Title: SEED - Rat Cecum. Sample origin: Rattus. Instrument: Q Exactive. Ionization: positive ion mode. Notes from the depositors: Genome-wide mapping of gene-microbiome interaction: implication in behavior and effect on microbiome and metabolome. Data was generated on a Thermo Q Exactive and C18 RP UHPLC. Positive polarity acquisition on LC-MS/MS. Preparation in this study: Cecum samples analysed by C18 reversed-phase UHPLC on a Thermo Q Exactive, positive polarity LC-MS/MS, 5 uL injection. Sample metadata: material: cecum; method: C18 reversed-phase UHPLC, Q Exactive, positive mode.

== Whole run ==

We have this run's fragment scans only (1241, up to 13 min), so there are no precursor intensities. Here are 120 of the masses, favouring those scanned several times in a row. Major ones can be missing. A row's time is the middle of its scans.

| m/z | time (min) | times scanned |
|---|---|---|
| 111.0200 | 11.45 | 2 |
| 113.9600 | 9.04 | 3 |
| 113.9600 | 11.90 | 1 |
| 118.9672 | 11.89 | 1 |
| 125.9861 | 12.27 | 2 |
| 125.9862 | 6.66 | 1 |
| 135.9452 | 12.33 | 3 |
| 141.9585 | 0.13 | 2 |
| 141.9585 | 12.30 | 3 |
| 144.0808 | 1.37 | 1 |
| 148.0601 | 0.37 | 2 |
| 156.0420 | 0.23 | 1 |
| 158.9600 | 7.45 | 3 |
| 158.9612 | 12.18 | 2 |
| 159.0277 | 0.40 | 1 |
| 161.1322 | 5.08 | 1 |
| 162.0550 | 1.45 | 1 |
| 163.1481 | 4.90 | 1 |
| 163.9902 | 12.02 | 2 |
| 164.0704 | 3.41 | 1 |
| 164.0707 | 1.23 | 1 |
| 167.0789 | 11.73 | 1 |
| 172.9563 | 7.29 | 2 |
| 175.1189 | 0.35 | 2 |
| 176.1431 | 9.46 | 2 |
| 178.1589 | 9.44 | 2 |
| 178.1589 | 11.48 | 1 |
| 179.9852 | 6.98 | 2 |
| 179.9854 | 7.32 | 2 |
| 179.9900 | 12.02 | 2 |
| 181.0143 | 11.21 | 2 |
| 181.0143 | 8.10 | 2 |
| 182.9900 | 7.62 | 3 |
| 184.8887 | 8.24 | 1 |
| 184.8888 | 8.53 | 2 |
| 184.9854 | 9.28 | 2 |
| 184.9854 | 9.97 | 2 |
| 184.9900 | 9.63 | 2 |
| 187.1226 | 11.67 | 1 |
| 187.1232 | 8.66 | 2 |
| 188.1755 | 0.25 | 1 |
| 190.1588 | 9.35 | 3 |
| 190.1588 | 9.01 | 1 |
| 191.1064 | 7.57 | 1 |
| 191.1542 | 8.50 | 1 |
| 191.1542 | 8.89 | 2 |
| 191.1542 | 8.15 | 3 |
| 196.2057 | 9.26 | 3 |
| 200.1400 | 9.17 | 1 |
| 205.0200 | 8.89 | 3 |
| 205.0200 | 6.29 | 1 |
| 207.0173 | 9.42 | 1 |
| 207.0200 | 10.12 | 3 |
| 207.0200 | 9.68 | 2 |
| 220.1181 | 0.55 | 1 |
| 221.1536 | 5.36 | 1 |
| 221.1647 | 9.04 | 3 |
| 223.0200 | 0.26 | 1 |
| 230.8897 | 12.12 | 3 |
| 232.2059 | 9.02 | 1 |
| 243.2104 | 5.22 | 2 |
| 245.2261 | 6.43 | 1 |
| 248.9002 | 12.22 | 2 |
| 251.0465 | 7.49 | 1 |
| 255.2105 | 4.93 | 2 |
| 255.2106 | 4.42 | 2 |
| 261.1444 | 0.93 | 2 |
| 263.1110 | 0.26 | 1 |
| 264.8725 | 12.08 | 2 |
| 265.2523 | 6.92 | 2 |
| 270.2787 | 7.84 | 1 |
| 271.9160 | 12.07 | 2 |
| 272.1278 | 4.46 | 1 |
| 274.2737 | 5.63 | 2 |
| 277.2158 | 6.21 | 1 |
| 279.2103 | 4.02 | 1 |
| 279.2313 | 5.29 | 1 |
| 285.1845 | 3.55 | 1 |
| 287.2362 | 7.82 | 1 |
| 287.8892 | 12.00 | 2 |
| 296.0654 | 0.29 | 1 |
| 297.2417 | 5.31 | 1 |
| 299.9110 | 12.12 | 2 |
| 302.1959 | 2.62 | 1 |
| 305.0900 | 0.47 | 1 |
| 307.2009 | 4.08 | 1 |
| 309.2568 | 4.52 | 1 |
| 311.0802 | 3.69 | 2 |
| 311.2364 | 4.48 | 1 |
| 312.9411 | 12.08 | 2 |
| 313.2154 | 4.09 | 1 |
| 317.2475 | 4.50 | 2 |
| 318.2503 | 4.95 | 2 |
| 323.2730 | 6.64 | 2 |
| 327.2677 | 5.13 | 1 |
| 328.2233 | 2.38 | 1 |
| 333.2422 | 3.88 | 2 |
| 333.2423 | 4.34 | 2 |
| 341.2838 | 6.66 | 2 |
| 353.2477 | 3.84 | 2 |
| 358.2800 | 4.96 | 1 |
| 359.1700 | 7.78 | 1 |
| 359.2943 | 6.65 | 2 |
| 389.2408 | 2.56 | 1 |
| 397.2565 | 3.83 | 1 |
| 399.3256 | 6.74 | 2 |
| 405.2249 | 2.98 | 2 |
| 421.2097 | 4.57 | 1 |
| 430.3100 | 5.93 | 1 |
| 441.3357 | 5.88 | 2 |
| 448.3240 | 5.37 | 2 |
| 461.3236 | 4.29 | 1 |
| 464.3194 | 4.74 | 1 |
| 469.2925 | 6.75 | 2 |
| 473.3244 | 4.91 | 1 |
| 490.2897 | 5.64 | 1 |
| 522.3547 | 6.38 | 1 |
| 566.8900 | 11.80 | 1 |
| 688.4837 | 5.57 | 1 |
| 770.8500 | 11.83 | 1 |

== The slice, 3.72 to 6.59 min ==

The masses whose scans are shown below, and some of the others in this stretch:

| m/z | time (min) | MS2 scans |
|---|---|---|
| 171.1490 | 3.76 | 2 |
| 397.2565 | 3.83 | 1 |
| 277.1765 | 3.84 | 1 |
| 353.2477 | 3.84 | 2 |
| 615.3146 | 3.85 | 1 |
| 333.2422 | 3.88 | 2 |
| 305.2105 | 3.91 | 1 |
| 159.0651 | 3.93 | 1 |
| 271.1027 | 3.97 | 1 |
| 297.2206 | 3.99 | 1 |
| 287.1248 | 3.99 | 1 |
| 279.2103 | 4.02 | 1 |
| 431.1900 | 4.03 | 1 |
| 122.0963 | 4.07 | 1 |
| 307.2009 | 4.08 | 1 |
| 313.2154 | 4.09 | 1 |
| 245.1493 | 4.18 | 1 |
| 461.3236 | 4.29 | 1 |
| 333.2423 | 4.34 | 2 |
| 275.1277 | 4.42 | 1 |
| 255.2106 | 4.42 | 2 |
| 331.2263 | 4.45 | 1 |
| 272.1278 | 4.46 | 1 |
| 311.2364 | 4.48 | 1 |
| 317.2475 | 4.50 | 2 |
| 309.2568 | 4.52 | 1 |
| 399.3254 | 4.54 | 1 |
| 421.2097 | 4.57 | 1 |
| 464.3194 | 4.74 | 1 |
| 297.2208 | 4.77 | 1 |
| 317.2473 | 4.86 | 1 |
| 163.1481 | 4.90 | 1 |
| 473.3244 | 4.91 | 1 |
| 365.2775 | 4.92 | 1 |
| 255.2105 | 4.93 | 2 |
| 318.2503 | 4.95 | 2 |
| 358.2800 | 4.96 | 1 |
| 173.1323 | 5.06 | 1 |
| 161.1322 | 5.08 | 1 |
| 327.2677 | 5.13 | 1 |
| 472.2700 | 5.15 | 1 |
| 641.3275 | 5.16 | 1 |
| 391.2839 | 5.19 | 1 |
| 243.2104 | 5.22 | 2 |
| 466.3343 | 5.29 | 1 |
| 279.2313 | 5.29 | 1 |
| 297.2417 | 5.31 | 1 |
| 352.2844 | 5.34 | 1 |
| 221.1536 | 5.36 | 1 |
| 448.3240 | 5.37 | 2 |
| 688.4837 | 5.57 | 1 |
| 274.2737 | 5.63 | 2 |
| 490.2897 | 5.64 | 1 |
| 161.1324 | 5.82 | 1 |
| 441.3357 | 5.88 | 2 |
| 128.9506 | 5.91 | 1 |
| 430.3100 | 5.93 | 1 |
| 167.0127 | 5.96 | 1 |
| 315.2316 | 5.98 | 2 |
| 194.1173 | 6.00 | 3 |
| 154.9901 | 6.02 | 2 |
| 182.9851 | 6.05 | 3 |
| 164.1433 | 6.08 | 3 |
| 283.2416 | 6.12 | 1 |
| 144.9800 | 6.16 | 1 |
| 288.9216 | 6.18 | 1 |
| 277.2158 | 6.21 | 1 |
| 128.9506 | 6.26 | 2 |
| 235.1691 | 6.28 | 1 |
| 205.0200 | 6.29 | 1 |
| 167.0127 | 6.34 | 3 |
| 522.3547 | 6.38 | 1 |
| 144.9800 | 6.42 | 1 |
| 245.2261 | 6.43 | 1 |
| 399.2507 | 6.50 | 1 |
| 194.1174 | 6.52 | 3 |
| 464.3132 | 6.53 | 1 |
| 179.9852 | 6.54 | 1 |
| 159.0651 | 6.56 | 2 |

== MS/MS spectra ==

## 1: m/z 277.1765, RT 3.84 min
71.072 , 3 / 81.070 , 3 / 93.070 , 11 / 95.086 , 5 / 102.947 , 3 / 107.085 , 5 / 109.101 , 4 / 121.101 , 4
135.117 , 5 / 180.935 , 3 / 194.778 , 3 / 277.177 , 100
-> Tentative composition C15H26NaO3+. Confidence 0.67.
Annotated peaks: 277.177 = C15H26NaO3+ precursor | 135.117 = C10H15+ (loss of C5H11NaO3) | 121.101 = C9H13+ (loss of C6H13NaO3) | 109.101 = C8H13+ (loss of C7H13NaO3) | 107.085 = C8H11+ (loss of C7H15NaO3) | 95.086 = C7H11+ (loss of C8H15NaO3) | 93.070 = C7H9+ (loss of C8H17NaO3) | 81.070 = C6H9+ (loss of C9H17NaO3)

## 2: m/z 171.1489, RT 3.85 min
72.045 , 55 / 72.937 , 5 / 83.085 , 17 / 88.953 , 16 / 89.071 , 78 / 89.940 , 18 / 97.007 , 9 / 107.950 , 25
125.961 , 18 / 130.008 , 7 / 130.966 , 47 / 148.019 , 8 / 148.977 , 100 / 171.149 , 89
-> Tentative composition C9H19N2O+.

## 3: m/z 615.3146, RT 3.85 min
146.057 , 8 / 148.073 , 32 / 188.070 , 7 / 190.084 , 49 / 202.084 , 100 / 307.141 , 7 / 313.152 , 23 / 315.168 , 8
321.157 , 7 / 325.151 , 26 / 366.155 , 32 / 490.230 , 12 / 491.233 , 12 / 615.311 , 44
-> Tentatively Urobilinogen, CCC1=C(C)C(Cc2[nH]c(Cc3[nH]c(CC4NC(=O)C(C)=C4CC)c(C)c3CCC(=O)O)c(CCC(=O)O)c2C)NC1=O (C33H44N4O6, [M+Na]+). Confidence 0.69. Likely class: Tetrapyrroles and derivatives.
Structure candidates for C33H44N4O6 [M+Na]+, most likely first: Urobilinogen, CCC1=C(C)C(Cc2[nH]c(Cc3[nH]c(CC4NC(=O)C(C)=C4CC)c(C)c3CCC(=O)O)c(CCC(=O)O)c2C)NC1=O, p=0.69 | CCC1=C(C)C(Cc2[nH]c(Cc3[nH]c(CC4NC(=O)C(CC)=C4C)c(C)c3CCC(=O)O)c(CCC(=O)O)c2C)NC1=O, p=0.08 | not listed, p=0.23
Annotated peaks: 615.311 = C33H44N4NaO6+ precursor | 491.233 = C32H31N2O3+ | 490.230 = C26H33N3NaO5+ (loss of C7H11NO) | 366.155 = C19H23N2NaO4+• | 321.157 = C18H22N2NaO2+ | 315.168 = C16H24N2NaO3+ | 202.084 = C10H13NNaO2+ | 190.084 = C9H13NNaO2+ | 188.070 = C11H10NO2+ | 148.073 = C7H11NNaO+ | 146.057 = C7H9NNaO+

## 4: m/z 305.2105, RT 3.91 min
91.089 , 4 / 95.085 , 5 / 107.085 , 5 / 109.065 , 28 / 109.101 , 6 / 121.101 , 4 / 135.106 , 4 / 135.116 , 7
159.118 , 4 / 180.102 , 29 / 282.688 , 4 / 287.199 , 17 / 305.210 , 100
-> Composition C19H29O3+; not identified further. This scan alone may not settle the call.

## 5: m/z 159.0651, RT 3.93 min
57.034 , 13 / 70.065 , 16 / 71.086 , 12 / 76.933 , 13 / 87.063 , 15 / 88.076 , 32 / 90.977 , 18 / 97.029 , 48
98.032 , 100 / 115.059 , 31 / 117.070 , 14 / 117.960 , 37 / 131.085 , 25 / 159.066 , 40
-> Low-mass fragments fit 97.029 C5H5O2+, 71.086 C5H11+.

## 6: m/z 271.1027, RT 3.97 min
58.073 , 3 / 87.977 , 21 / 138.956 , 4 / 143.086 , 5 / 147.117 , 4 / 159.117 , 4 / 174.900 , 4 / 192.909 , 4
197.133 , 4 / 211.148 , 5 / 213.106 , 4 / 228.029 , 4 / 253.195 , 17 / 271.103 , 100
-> No annotation.

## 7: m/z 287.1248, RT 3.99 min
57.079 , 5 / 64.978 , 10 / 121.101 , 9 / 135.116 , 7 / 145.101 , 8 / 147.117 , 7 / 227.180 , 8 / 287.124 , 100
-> Tentative composition C15H20NaO4+. Confidence 0.66.
Annotated peaks: 287.124 = C15H20NaO4+ precursor | 147.117 = C11H15+ (loss of C4H5NaO4) | 145.101 = C11H13+ (loss of C4H7NaO4) | 135.116 = C10H15+ (loss of C5H5NaO4) | 121.101 = C9H13+ (loss of C6H7NaO4)

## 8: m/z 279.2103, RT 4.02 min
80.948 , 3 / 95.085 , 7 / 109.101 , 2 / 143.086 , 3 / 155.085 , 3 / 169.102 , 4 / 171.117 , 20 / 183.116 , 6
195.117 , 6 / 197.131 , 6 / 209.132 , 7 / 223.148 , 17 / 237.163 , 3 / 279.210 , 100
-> Tentative composition C21H27+. Confidence 0.65.
Annotated peaks: 279.210 = C21H27+ precursor | 237.163 = C18H21+ (loss of C3H6) | 223.148 = C17H19+ (loss of C4H8) | 209.132 = C16H17+ (loss of C5H10) | 195.117 = C15H15+ (loss of C6H12) | 183.116 = C14H15+ (loss of C7H12) | 171.117 = C13H15+ (loss of C8H12) | 169.102 = C13H13+ (loss of C8H14) | 155.085 = C12H11+ (loss of C9H16) | 143.086 = C11H11+ (loss of C10H16) | 109.101 = C8H13+ (loss of C13H14) | 95.085 = C7H11+ (loss of C14H16)

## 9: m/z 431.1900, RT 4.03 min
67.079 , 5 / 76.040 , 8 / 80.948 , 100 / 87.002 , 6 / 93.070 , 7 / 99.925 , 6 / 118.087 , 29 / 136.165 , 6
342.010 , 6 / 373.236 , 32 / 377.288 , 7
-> Low-mass fragments fit 118.087 C5H12NO2+, 93.070 C7H9+, 76.040 C2H6NO2+.

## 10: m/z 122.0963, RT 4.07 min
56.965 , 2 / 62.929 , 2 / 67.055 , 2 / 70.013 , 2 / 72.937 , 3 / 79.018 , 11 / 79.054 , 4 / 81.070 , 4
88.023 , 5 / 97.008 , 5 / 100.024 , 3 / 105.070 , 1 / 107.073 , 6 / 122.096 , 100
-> Composition C8H12N+; not identified further.

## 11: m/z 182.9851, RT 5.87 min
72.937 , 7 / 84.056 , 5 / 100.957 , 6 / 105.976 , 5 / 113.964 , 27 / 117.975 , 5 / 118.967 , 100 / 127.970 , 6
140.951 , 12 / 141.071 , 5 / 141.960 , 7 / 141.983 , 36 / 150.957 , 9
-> Likely inorganic or metal-containing ion. Confidence 0.80.

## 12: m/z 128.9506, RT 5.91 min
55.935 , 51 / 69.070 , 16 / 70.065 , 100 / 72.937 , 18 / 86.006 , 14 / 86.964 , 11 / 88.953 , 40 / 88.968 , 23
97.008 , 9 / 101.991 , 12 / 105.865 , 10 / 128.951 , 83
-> Probably not a sample metabolite as such: iron adduct ion, FeC2H3NO2+. This scan alone may not settle the call. Confidence 0.95.

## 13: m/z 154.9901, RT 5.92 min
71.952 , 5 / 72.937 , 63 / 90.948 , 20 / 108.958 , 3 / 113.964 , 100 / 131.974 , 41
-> Likely inorganic or metal-containing ion. Confidence 0.80.

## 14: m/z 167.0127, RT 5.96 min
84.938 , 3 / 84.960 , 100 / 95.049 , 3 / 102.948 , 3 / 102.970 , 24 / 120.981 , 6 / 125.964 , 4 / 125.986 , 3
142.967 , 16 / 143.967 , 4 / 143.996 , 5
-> Likely inorganic or metal-containing ion. Confidence 0.80.

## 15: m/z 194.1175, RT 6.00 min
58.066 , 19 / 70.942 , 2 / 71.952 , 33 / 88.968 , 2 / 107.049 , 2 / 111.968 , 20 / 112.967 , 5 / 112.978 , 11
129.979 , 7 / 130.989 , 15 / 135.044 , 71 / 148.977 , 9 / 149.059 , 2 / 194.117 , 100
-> Ion C11H16NO2+, likely [M]+ of C11H16NO2; structure open.

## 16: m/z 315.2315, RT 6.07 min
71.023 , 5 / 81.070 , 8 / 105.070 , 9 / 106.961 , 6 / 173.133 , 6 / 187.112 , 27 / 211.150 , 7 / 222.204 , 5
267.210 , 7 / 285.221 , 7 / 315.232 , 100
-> Composition C21H31O2+; not identified further. Confidence 0.99.
Annotated peaks: 315.232 = C21H31O2+ precursor | 285.221 = C20H29O+ (loss of CH2O) | 267.210 = C20H27+ (loss of CH4O2) | 187.112 = C13H15O+ (loss of C8H16O) | 105.070 = C8H9+ | 81.070 = C6H9+

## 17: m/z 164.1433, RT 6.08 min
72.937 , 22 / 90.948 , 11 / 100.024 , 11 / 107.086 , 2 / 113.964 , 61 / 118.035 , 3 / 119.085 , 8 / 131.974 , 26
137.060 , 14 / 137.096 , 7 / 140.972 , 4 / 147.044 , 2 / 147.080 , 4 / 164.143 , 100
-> Likely inorganic or metal-containing ion. This scan alone may not settle the call. Confidence 0.78.

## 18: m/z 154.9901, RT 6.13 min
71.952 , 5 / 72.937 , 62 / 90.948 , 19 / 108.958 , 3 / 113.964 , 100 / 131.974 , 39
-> Likely inorganic or metal-containing ion. Confidence 0.80.

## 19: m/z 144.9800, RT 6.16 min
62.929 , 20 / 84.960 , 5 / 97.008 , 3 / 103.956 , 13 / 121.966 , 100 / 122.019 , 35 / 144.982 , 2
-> Likely inorganic or metal-containing ion. Confidence 0.80.

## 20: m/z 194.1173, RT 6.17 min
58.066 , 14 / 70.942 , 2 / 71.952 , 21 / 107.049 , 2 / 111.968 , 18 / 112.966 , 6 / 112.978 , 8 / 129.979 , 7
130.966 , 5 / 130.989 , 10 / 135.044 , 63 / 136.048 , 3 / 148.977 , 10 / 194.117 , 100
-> Ion C11H16NO2+, likely [M]+ of C11H16NO2; structure open. Confidence 0.81.
Structure candidates for C11H16NO2 [M]+, most likely first: (4-carboxyphenyl)methyl-trimethylazanium, C[N+](C)(C)Cc1ccc(C(=O)O)cc1, p=0.48 | (3-carboxyphenyl)methyl-trimethylazanium, C[N+](C)(C)Cc1cccc(C(=O)O)c1, p=0.03 | not listed, p=0.49
Annotated peaks: 194.117 = C11H16NO2+ precursor | 135.044 = C8H7O2+ (loss of C3H9N) | 58.066 = C3H8N+ (loss of C8H8O2)

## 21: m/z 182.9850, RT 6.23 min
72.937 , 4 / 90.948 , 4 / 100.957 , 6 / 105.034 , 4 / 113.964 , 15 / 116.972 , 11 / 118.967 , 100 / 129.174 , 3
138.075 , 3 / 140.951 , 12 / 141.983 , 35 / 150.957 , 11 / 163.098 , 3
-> Likely inorganic or metal-containing ion. Confidence 0.80.

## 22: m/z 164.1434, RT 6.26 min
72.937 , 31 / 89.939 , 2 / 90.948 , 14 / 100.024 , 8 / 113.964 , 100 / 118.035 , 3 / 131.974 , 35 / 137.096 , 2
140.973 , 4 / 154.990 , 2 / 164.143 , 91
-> Likely inorganic or metal-containing ion. Confidence 0.80.

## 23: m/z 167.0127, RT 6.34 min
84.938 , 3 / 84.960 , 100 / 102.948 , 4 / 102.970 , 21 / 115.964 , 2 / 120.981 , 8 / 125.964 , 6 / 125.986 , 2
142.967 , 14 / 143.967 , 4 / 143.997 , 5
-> Likely inorganic or metal-containing ion. Confidence 0.80.

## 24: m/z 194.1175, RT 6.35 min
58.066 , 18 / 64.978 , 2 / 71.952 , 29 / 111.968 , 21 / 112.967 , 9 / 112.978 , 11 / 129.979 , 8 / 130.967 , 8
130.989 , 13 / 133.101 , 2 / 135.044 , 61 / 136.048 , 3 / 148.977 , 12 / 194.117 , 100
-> Ion C11H16NO2+, likely [M]+ of C11H16NO2; structure open.

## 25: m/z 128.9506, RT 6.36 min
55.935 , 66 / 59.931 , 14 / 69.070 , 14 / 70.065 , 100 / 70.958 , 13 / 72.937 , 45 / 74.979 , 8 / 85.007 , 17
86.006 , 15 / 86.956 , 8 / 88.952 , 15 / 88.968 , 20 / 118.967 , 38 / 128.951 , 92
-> Likely inorganic or metal-containing ion. Confidence 0.80.

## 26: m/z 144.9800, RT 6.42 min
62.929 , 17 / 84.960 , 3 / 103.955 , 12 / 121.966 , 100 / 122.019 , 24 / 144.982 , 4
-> Likely inorganic or metal-containing ion. Confidence 0.80.

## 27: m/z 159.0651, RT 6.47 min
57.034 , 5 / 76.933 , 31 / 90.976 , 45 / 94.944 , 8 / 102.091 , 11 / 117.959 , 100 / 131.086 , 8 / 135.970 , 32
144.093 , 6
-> Likely inorganic or metal-containing ion. This scan alone may not settle the call. Confidence 0.78.

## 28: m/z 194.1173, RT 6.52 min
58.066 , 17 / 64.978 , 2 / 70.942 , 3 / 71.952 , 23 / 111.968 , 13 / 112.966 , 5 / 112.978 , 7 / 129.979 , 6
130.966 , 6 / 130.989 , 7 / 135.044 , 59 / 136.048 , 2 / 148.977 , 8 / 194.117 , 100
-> Ion C11H16NO2+, likely [M]+ of C11H16NO2; structure open. Confidence 0.81.
Structure candidates for C11H16NO2 [M]+, most likely first: (4-carboxyphenyl)methyl-trimethylazanium, C[N+](C)(C)Cc1ccc(C(=O)O)cc1, p=0.48 | (3-carboxyphenyl)methyl-trimethylazanium, C[N+](C)(C)Cc1cccc(C(=O)O)c1, p=0.03 | not listed, p=0.49
Annotated peaks: 194.117 = C11H16NO2+ precursor | 135.044 = C8H7O2+ (loss of C3H9N) | 58.066 = C3H8N+ (loss of C8H8O2)

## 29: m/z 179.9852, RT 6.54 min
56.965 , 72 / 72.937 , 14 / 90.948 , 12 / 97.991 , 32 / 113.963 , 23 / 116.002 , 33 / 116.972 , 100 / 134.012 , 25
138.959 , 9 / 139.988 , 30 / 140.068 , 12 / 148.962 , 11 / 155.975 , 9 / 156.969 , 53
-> Likely inorganic or metal-containing ion. Confidence 0.80.

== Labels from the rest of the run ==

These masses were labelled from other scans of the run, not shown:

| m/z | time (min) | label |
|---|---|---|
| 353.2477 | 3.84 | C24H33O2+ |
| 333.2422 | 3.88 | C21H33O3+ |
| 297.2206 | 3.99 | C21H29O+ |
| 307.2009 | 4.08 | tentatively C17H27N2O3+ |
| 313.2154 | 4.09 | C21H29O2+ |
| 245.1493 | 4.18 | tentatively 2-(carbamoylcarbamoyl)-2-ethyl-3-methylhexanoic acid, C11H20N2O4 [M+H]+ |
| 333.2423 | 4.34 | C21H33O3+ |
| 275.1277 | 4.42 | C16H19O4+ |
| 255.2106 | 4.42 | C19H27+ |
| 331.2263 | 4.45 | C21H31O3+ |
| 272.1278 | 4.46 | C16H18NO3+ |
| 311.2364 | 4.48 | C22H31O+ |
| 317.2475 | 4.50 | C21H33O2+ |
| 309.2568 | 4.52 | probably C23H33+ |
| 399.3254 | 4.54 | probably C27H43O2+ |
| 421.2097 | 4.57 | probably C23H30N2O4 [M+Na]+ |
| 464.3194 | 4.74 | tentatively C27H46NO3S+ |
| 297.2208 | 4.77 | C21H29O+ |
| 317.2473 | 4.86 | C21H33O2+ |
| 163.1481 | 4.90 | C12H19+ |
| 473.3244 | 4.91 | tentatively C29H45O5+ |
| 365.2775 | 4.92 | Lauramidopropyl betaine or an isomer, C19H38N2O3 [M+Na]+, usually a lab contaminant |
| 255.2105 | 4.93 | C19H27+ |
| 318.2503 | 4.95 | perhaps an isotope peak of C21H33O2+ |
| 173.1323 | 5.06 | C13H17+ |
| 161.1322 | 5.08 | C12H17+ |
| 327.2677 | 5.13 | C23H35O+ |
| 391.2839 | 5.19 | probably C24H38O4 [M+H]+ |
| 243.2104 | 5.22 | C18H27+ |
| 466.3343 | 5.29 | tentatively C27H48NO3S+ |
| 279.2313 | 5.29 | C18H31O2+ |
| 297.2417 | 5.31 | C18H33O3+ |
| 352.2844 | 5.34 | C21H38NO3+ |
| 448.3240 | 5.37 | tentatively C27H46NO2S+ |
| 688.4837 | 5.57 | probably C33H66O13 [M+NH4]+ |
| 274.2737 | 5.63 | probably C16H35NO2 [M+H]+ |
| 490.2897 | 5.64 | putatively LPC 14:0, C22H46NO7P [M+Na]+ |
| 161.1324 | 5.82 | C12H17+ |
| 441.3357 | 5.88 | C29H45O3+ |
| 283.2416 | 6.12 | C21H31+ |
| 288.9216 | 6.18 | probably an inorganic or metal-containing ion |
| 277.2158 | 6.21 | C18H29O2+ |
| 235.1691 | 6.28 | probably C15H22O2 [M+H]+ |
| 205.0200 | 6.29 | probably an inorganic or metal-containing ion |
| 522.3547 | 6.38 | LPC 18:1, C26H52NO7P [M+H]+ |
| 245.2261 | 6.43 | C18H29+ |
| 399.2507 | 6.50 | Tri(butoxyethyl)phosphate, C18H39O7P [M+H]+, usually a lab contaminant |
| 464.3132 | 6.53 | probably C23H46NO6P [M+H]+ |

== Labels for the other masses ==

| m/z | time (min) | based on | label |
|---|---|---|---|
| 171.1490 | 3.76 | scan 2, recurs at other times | tentatively C9H19N2O+ (perhaps background, or a peak's tail) |
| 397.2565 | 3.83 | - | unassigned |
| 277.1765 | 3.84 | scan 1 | tentatively C15H26NaO3+ |
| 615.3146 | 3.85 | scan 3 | tentatively Urobilinogen, C33H44N4O6 [M+Na]+ |
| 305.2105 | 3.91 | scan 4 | probably C19H29O3+ |
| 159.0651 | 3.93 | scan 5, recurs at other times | unassigned (perhaps background, or a peak's tail) |
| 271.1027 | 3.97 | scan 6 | unassigned |
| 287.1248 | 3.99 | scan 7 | tentatively C15H20NaO4+ |
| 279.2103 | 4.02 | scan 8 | tentatively C21H27+ |
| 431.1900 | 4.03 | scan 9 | unassigned |
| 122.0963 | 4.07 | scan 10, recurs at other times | probably C8H12N+ (perhaps background, or a peak's tail) |
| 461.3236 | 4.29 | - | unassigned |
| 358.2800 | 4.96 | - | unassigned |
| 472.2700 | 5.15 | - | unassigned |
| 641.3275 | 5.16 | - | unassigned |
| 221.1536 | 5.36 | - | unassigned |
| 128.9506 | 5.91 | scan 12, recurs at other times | probably an iron adduct ion (perhaps background, or a peak's tail) |
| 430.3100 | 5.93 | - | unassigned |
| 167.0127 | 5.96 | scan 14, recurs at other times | probably an inorganic or metal-containing ion (perhaps background, or a peak's tail) |
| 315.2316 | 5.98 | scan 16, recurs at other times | C21H31O2+ (perhaps background, or a peak's tail) |
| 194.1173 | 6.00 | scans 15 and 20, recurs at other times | probably C11H16NO2 [M]+ (perhaps background, or a peak's tail) |
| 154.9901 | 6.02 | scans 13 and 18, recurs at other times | probably an inorganic or metal-containing ion (perhaps background, or a peak's tail) |
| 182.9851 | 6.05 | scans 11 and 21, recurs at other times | probably an inorganic or metal-containing ion (perhaps background, or a peak's tail) |
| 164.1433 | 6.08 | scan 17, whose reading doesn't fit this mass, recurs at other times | unassigned (perhaps background, or a peak's tail) |
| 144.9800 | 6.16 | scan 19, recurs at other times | probably an inorganic or metal-containing ion (perhaps background, or a peak's tail) |
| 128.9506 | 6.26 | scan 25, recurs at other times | probably an inorganic or metal-containing ion (perhaps background, or a peak's tail) |
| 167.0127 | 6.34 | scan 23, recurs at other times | probably an inorganic or metal-containing ion (perhaps background, or a peak's tail) |
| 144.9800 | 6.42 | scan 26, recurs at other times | probably an inorganic or metal-containing ion (perhaps background, or a peak's tail) |
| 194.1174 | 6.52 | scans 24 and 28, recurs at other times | probably C11H16NO2 [M]+ (perhaps background, or a peak's tail) |
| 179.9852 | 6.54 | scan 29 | probably an inorganic or metal-containing ion |
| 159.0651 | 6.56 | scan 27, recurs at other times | probably an inorganic or metal-containing ion (perhaps background, or a peak's tail) |